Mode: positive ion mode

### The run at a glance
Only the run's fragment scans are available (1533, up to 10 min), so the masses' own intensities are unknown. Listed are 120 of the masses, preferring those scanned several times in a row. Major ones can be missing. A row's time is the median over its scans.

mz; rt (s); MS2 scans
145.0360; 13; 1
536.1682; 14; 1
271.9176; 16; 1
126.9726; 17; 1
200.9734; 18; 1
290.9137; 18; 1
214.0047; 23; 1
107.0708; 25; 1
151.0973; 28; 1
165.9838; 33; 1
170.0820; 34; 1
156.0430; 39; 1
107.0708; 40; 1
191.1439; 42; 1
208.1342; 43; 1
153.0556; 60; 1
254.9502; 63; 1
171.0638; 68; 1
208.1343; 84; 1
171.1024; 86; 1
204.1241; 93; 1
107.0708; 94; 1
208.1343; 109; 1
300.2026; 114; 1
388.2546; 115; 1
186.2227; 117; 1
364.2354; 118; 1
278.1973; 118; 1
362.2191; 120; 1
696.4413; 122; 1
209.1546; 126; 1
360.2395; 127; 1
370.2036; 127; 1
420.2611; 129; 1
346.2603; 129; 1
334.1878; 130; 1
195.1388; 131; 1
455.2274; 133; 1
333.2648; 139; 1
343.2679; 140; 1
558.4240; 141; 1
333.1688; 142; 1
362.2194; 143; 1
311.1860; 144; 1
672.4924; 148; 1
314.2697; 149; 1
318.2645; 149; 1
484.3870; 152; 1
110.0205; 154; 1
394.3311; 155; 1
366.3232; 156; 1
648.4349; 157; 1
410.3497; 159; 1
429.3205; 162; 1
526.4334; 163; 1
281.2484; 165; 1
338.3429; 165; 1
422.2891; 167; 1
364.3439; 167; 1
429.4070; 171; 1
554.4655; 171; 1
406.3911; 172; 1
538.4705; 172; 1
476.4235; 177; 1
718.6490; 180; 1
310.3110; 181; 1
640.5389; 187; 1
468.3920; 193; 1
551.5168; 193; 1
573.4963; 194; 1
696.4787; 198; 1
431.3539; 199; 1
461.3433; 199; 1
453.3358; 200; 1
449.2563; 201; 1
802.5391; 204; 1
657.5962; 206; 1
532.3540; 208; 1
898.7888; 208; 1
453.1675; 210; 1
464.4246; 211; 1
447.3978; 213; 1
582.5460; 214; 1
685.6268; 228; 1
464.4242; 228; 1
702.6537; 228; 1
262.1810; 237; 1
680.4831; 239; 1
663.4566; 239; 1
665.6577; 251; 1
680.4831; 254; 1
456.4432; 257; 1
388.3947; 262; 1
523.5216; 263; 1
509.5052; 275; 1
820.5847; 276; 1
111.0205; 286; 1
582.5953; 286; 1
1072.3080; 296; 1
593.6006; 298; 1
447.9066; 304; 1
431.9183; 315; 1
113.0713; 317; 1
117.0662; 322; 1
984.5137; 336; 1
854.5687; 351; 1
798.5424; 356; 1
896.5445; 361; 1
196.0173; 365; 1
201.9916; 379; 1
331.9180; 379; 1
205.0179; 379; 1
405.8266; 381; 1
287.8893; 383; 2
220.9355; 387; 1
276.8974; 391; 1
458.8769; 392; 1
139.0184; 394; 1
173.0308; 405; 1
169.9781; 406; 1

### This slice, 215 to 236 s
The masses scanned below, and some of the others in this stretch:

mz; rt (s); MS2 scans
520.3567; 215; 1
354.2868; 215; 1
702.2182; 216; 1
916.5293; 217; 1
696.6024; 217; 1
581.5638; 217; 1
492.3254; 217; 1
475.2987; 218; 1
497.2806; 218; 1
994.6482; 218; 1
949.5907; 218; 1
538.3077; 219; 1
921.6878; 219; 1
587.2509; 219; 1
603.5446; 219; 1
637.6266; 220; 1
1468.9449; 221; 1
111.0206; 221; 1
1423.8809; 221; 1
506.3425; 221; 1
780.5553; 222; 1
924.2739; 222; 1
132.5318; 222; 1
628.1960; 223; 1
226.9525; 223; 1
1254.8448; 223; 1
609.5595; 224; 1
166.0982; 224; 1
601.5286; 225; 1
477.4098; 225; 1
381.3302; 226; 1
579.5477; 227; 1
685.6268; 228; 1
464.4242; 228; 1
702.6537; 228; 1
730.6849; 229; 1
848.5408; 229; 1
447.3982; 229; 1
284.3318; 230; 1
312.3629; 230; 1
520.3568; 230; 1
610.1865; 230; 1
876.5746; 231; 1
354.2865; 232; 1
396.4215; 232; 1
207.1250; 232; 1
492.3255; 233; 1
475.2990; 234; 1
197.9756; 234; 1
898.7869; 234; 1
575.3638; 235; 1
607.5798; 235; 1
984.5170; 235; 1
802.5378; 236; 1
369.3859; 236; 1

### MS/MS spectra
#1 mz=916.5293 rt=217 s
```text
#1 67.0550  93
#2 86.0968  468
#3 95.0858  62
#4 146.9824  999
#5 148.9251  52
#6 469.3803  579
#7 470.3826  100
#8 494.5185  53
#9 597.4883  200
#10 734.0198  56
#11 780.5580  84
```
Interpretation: By mass alone: 95.0858 C7H11+, 86.0968 C5H12N+, 67.0550 C5H7+. No confident formula. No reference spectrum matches.

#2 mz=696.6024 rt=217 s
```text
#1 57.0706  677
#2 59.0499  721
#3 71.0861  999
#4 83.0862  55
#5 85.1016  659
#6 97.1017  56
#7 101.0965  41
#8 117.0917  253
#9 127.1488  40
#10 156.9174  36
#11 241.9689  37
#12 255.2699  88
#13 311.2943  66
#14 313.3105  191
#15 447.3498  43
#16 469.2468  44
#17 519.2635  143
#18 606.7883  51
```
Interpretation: By mass alone: 117.0917 C6H13O2+, 97.1017 C7H13+, 85.1016 C6H13+, 83.0862 C6H11+, 71.0861 C5H11+, 59.0499 C3H7O+, 57.0706 C4H9+. No confident formula. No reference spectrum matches.

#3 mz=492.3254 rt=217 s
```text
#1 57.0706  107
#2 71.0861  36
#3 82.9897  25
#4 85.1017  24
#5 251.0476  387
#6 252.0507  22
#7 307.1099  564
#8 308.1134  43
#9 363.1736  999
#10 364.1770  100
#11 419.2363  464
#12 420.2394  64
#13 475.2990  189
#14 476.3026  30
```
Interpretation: Tentatively bis(2,4-ditert-butylphenyl) hydrogen phosphate, CC(C)(C)c1ccc(OP(=O)(O)Oc2ccc(C(C)(C)C)cc2C(C)(C)C)c(C(C)(C)C)c1 (C28H43O4P, [M+NH4]+). Likely class: Organic phosphoric acids and derivatives.
Peak formulas, by exact mass: m/z 475.2990 C28H44O4P+ (NH3 lost); m/z 419.2363 C24H36O4P+ (C4H11N lost); m/z 363.1736 C20H28O4P+ (C8H19N lost); m/z 307.1099 C16H20O4P+ (C12H27N lost); m/z 251.0476 C12H12O4P+; m/z 57.0706 C4H9+
Structure candidates for C28H43O4P [M+NH4]+, most likely first: bis(2,4-ditert-butylphenyl) hydrogen phosphate, CC(C)(C)c1ccc(OP(=O)(O)Oc2ccc(C(C)(C)C)cc2C(C)(C)C)c(C(C)(C)C)c1 0.64; bis(2,6-ditert-butylphenyl) hydrogen phosphate, CC(C)(C)c1cccc(C(C)(C)C)c1OP(=O)(O)Oc1c(C(C)(C)C)cccc1C(C)(C)C 0.04; bis(3,5-ditert-butylphenyl) hydrogen phosphate, CC(C)(C)c1cc(OP(=O)(O)Oc2cc(C(C)(C)C)cc(C(C)(C)C)c2)cc(C(C)(C)C)c1 0.03; not listed 0.29

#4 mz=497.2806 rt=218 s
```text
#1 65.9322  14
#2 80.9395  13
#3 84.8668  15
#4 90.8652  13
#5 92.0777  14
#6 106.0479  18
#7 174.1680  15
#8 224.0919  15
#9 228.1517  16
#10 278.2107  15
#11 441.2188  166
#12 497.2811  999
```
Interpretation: Appears at about the same time as scan 3, and together they fit one molecule, C28H43O4P, as [M+NH4]+ there and [M+Na]+ here. So this ion is probably C28H43NaO4P+.
Peak formulas, by exact mass: m/z 497.2811 C28H43NaO4P+ (precursor); m/z 441.2188 C24H35NaO4P+ (C4H8 lost)

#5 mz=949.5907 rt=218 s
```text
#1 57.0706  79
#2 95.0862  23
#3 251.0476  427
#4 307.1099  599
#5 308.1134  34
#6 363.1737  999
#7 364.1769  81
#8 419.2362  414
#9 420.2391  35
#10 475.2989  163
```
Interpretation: Elutes with scan 3, and together they fit one molecule, C28H43O4P, as [M+NH4]+ there and [2M+H]+ here. So this ion is probably C56H87O8P2+.
Peak formulas, by exact mass: m/z 363.1737 C20H28O4P+; m/z 251.0476 C12H12O4P+; m/z 57.0706 C4H9+

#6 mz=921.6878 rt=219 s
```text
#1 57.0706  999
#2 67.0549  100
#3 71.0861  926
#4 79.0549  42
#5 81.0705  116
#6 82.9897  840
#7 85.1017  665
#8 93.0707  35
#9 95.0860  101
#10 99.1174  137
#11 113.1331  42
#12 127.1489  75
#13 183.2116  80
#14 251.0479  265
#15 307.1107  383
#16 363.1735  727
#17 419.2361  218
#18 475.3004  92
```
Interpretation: By mass alone: 127.1489 C9H19+, 99.1174 C7H15+, 95.0860 C7H11+, 85.1017 C6H13+, 81.0705 C6H9+, 71.0861 C5H11+, 67.0549 C5H7+, 57.0706 C4H9+. No confident formula. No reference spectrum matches.

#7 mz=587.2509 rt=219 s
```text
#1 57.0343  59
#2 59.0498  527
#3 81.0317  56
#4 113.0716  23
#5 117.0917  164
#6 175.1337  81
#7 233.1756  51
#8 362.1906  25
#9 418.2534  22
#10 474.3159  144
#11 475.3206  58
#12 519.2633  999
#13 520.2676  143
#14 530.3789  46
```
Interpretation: By mass alone: 117.0917 C6H13O2+, 59.0498 C3H7O+, 57.0343 C3H5O+. No confident formula. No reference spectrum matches.

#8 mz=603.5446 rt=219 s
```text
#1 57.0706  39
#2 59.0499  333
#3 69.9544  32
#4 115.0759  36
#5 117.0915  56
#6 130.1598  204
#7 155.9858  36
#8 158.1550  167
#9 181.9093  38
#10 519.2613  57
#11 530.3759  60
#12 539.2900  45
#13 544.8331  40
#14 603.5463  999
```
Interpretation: C36H72N2NaO3+; most likely C36H72N2O3 as [M+Na]+. No structure assigned. This ion alone may not settle the call.
Peak formulas, by exact mass: m/z 603.5463 C36H72N2NaO3+ (precursor); m/z 158.1550 C9H20NO+; m/z 130.1598 C8H20N+; m/z 117.0915 C6H13O2+; m/z 115.0759 C6H11O2+; m/z 59.0499 C3H7O+; m/z 57.0706 C4H9+

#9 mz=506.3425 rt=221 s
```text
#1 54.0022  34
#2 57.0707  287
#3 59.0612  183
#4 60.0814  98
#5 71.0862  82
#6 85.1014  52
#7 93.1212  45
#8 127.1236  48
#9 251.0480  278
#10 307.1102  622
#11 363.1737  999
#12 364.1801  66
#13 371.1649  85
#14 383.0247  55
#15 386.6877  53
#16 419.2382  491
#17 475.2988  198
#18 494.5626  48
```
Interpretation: By mass alone: 85.1014 C6H13+, 71.0862 C5H11+, 60.0814 C3H10N+, 59.0612 C2H7N2+, 57.0707 C4H9+. Tentative formulas, best first: C29H49NO4P+, score 0.11. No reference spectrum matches.

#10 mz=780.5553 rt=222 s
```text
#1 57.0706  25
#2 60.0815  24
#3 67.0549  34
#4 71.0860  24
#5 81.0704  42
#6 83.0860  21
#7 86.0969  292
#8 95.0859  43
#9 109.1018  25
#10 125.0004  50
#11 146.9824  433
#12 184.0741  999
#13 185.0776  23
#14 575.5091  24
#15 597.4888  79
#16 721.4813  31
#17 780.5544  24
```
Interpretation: A weak lead: PC 36:5, C44H78NO8P, [M+H]+.
Peak formulas, by exact mass: m/z 780.5544 C44H79NO8P+ (precursor); m/z 184.0741 C5H15NO4P+; m/z 125.0004 C2H6O4P+; m/z 95.0859 C7H11+; m/z 86.0969 C5H12N+; m/z 81.0704 C6H9+

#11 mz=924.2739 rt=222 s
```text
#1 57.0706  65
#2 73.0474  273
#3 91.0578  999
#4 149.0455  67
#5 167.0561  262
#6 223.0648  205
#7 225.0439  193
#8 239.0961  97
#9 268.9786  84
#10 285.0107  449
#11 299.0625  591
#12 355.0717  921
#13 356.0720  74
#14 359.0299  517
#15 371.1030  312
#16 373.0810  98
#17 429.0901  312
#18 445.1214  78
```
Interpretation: Likely siloxane background ion.

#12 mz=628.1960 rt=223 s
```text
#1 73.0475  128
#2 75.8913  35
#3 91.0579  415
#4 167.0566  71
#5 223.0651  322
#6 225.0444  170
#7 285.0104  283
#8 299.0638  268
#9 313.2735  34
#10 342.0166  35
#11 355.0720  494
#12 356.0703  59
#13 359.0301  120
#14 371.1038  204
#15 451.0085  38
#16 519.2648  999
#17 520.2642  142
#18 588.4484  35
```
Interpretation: Likely siloxane background ion.

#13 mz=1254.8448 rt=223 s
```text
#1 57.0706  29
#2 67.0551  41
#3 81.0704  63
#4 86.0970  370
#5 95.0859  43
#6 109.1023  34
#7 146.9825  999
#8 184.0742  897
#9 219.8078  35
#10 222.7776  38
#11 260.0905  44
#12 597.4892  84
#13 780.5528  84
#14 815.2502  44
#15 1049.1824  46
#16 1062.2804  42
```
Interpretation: By mass alone: 86.0970 C5H12N+, 81.0704 C6H9+. No confident formula. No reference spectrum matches.

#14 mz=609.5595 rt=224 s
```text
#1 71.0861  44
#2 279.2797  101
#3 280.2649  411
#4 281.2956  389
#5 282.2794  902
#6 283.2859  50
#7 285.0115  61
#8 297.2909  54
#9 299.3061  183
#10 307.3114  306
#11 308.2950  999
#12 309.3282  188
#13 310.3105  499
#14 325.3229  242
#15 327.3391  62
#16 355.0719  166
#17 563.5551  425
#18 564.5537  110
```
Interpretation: C37H73N2O4+; most likely C37H72N2O4 as [M+H]+. No structure assigned.
Peak formulas, by exact mass: m/z 563.5551 C36H71N2O2+ (CH2O2 lost); m/z 327.3391 C20H43N2O+; m/z 325.3229 C20H41N2O+; m/z 309.3282 C20H41N2+; m/z 308.2950 C20H38NO+; m/z 307.3114 C20H39N2+; m/z 299.3061 C18H39N2O+; m/z 297.2909 C18H37N2O+; m/z 282.2794 C18H36NO+; m/z 281.2956 C18H37N2+; m/z 280.2649 C18H34NO+; m/z 279.2797 C18H35N2+; m/z 71.0861 C5H11+

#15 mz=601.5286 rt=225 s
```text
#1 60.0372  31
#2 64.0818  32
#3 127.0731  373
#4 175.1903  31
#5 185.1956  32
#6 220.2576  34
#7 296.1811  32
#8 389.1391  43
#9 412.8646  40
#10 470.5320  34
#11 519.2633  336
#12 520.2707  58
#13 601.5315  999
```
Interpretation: Best ion formula, uncertain: C36H70N2NaO3+. This ion alone may not settle the call.

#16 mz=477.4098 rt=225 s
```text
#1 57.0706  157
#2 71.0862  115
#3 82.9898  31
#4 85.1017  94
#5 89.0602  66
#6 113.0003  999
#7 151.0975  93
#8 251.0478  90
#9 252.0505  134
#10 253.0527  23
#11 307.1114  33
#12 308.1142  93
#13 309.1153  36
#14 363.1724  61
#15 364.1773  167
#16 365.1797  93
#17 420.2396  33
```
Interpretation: By mass alone: 89.0602 C4H9O2+, 85.1017 C6H13+, 71.0862 C5H11+, 57.0706 C4H9+. Tentative formulas, best first: C27H58O4P+, score 0.09. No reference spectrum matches.

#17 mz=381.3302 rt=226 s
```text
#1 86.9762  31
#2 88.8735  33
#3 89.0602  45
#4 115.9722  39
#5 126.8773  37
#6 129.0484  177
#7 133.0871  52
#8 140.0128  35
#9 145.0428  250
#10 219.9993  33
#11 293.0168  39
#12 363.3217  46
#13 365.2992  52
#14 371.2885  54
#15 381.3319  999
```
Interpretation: By mass alone: 133.0871 C6H13O3+, 89.0602 C4H9O2+. No confident formula. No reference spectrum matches.

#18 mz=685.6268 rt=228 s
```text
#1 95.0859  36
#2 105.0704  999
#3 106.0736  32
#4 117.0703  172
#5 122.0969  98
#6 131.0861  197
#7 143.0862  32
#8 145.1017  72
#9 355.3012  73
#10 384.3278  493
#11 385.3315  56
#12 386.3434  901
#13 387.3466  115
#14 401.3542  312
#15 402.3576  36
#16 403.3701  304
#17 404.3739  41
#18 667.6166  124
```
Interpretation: C44H81N2O3+; most likely C44H80N2O3 as [M+H]+. No structure assigned. Likely class: Fatty Acyls.
Peak formulas, by exact mass: m/z 667.6166 C44H79N2O2+ (H2O lost); m/z 403.3701 C26H47N2O+; m/z 401.3542 C26H45N2O+; m/z 386.3434 C26H44NO+; m/z 384.3278 C26H42NO+; m/z 355.3012 C25H39O+; m/z 145.1017 C11H13+; m/z 131.0861 C10H11+; m/z 122.0969 C8H12N+; m/z 117.0703 C9H9+; m/z 105.0704 C8H9+

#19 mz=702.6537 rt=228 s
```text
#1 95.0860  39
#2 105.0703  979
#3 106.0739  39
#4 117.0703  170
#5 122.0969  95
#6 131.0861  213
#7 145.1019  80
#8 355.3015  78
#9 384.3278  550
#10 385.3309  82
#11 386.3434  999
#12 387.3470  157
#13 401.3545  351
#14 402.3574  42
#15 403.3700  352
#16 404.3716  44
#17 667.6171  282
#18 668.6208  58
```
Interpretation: Elutes with scan 18, and together they fit one molecule, C44H80N2O3, as [M+H]+ there and [M+NH4]+ here. That would make the ion C44H84N3O3+.
Peak formulas, by exact mass: m/z 667.6171 C44H79N2O2+ (H2O + NH3 lost); m/z 403.3700 C26H47N2O+; m/z 401.3545 C26H45N2O+; m/z 386.3434 C26H44NO+; m/z 384.3278 C26H42NO+; m/z 355.3015 C25H39O+; m/z 145.1019 C11H13+; m/z 131.0861 C10H11+; m/z 122.0969 C8H12N+; m/z 117.0703 C9H9+; m/z 105.0703 C8H9+

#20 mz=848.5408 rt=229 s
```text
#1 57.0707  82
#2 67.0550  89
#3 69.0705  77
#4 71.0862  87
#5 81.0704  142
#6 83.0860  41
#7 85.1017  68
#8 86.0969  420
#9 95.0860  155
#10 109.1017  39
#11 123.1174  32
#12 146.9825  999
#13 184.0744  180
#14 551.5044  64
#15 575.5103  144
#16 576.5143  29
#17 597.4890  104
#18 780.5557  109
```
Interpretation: By mass alone: 95.0860 C7H11+, 86.0969 C5H12N+, 85.1017 C6H13+, 81.0704 C6H9+, 71.0862 C5H11+, 69.0705 C5H9+, 67.0550 C5H7+, 57.0707 C4H9+. No confident formula. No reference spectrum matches.

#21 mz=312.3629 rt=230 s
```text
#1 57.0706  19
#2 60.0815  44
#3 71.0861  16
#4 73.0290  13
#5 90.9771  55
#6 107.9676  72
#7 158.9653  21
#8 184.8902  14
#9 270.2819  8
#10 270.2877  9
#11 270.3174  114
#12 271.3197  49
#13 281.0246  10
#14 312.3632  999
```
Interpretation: By mass alone: 73.0290 C3H5O2+, 71.0861 C5H11+, 60.0815 C3H10N+, 57.0706 C4H9+. No confident formula. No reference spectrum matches.

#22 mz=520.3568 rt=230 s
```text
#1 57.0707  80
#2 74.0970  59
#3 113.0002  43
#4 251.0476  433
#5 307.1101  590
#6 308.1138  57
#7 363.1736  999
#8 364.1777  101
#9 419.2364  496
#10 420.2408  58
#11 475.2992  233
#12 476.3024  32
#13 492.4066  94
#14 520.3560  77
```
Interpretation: Best ion formula, uncertain: C30H51NO4P+.
Peak formulas, by exact mass: m/z 520.3560 C30H51NO4P+ (precursor); m/z 475.2992 C28H44O4P+ (C2H7N lost); m/z 419.2364 C24H36O4P+ (C6H15N lost); m/z 363.1736 C20H28O4P+ (C10H23N lost); m/z 307.1101 C16H20O4P+; m/z 251.0476 C12H12O4P+; m/z 113.0002 CH6O4P+; m/z 57.0707 C4H9+
Structure candidates for C30H47O4P [M+NH4]+, most likely first: bis(2,4-ditert-butylphenyl) ethyl phosphate, CCOP(=O)(Oc1ccc(C(C)(C)C)cc1C(C)(C)C)Oc1ccc(C(C)(C)C)cc1C(C)(C)C 0.39; not listed 0.61

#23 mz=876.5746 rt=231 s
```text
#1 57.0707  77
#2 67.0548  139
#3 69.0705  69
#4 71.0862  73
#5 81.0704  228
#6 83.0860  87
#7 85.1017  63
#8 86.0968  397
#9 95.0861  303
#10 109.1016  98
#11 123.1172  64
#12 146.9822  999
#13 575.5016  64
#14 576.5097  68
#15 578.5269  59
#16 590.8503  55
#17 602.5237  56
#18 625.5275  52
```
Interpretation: By mass alone: 123.1172 C9H15+, 109.1016 C8H13+, 95.0861 C7H11+, 86.0968 C5H12N+, 85.1017 C6H13+, 83.0860 C6H11+, 81.0704 C6H9+, 71.0862 C5H11+, 69.0705 C5H9+, 67.0548 C5H7+, 57.0707 C4H9+. No confident formula. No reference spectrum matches.

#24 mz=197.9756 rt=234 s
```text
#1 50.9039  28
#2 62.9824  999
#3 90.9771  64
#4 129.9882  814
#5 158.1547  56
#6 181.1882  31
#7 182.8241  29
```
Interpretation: Likely inorganic or metal-containing ion. A better scan would help confirm this.

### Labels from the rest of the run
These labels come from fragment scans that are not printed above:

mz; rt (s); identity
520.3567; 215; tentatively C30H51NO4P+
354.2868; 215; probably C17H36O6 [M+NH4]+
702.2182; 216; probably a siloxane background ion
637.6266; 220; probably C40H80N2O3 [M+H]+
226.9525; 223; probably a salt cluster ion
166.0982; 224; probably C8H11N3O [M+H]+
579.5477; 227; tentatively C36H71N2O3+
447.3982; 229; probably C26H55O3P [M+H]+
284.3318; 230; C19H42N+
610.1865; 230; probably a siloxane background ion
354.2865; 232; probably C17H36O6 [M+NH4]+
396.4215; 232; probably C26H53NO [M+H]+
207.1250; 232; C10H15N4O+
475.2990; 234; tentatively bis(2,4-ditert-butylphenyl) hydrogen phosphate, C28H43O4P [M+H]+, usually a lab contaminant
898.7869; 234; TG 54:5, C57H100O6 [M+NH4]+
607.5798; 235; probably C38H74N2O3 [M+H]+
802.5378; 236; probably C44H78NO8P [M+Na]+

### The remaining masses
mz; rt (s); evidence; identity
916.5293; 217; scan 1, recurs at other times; no label (perhaps background, or a peak's tail)
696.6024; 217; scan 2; no label
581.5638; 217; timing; probably [M+H]+ of the molecule that gives 603.5446 (C36H72N2O3)
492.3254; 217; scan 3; tentatively bis(2,4-ditert-butylphenyl) hydrogen phosphate, C28H43O4P [M+NH4]+, usually a lab contaminant
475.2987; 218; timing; probably [M+H]+ of the molecule that gives 492.3254 (C28H43O4P), usually a lab contaminant
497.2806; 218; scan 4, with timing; probably [M+Na]+ of the molecule that gives 492.3254 (C28H43O4P), usually a lab contaminant
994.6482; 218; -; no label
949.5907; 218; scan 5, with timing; probably [2M+H]+ of the molecule that gives 492.3254 (C28H43O4P), usually a lab contaminant
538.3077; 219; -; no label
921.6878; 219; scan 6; no label
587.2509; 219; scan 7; no label
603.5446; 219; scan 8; probably C36H72N2O3 [M+Na]+
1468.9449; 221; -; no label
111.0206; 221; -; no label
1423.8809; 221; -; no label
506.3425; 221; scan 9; no label
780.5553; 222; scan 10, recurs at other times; tentatively PC 36:5, C44H78NO8P [M+H]+ (perhaps background, or a peak's tail)
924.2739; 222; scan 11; probably a siloxane background ion
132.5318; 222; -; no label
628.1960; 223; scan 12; probably a siloxane background ion
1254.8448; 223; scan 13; no label
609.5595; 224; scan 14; probably C37H72N2O4 [M+H]+
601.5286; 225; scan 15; tentatively C36H70N2NaO3+
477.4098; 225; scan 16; no label
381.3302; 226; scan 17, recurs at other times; no label (perhaps background, or a peak's tail)
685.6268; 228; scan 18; probably C44H80N2O3 [M+H]+
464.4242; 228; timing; probably [M+NH4]+ of the molecule that gives 447.3982 (C26H55O3P)
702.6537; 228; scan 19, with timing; probably [M+NH4]+ of the molecule that gives 685.6268 (C44H80N2O3)
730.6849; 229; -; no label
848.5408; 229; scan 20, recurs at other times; no label (perhaps background, or a peak's tail)
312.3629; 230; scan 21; no label
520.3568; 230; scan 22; tentatively C30H51NO4P+
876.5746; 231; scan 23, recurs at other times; no label (perhaps background, or a peak's tail)
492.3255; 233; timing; probably [M+NH4]+ of the molecule that gives 475.2990 (C28H43O4P), usually a lab contaminant
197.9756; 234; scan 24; probably an inorganic or metal-containing ion
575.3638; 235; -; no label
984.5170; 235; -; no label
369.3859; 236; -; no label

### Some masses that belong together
- At 217 s, 4 masses probably come from one molecule, tentatively bis(2,4-ditert-butylphenyl) hydrogen phosphate (C28H43O4P), usually a lab contaminant: 492.3254 [M+NH4]+, 475.2987 [M+H]+, 497.2806 [M+Na]+ and 949.5907 [2M+H]+.
- At 219 s, 2 masses probably come from one molecule, C36H72N2O3: 603.5446 [M+Na]+ and 581.5638 [M+H]+.
- At 228 s, 2 masses probably come from one molecule, C44H80N2O3: 685.6268 [M+H]+ and 702.6537 [M+NH4]+.
- At 229 s, 2 masses probably come from one molecule, C26H55O3P: 447.3982 [M+H]+ and 464.4242 [M+NH4]+.
- At 234 s, 2 masses probably come from one molecule, tentatively bis(2,4-ditert-butylphenyl) hydrogen phosphate (C28H43O4P), usually a lab contaminant: 475.2990 [M+H]+ and 492.3255 [M+NH4]+.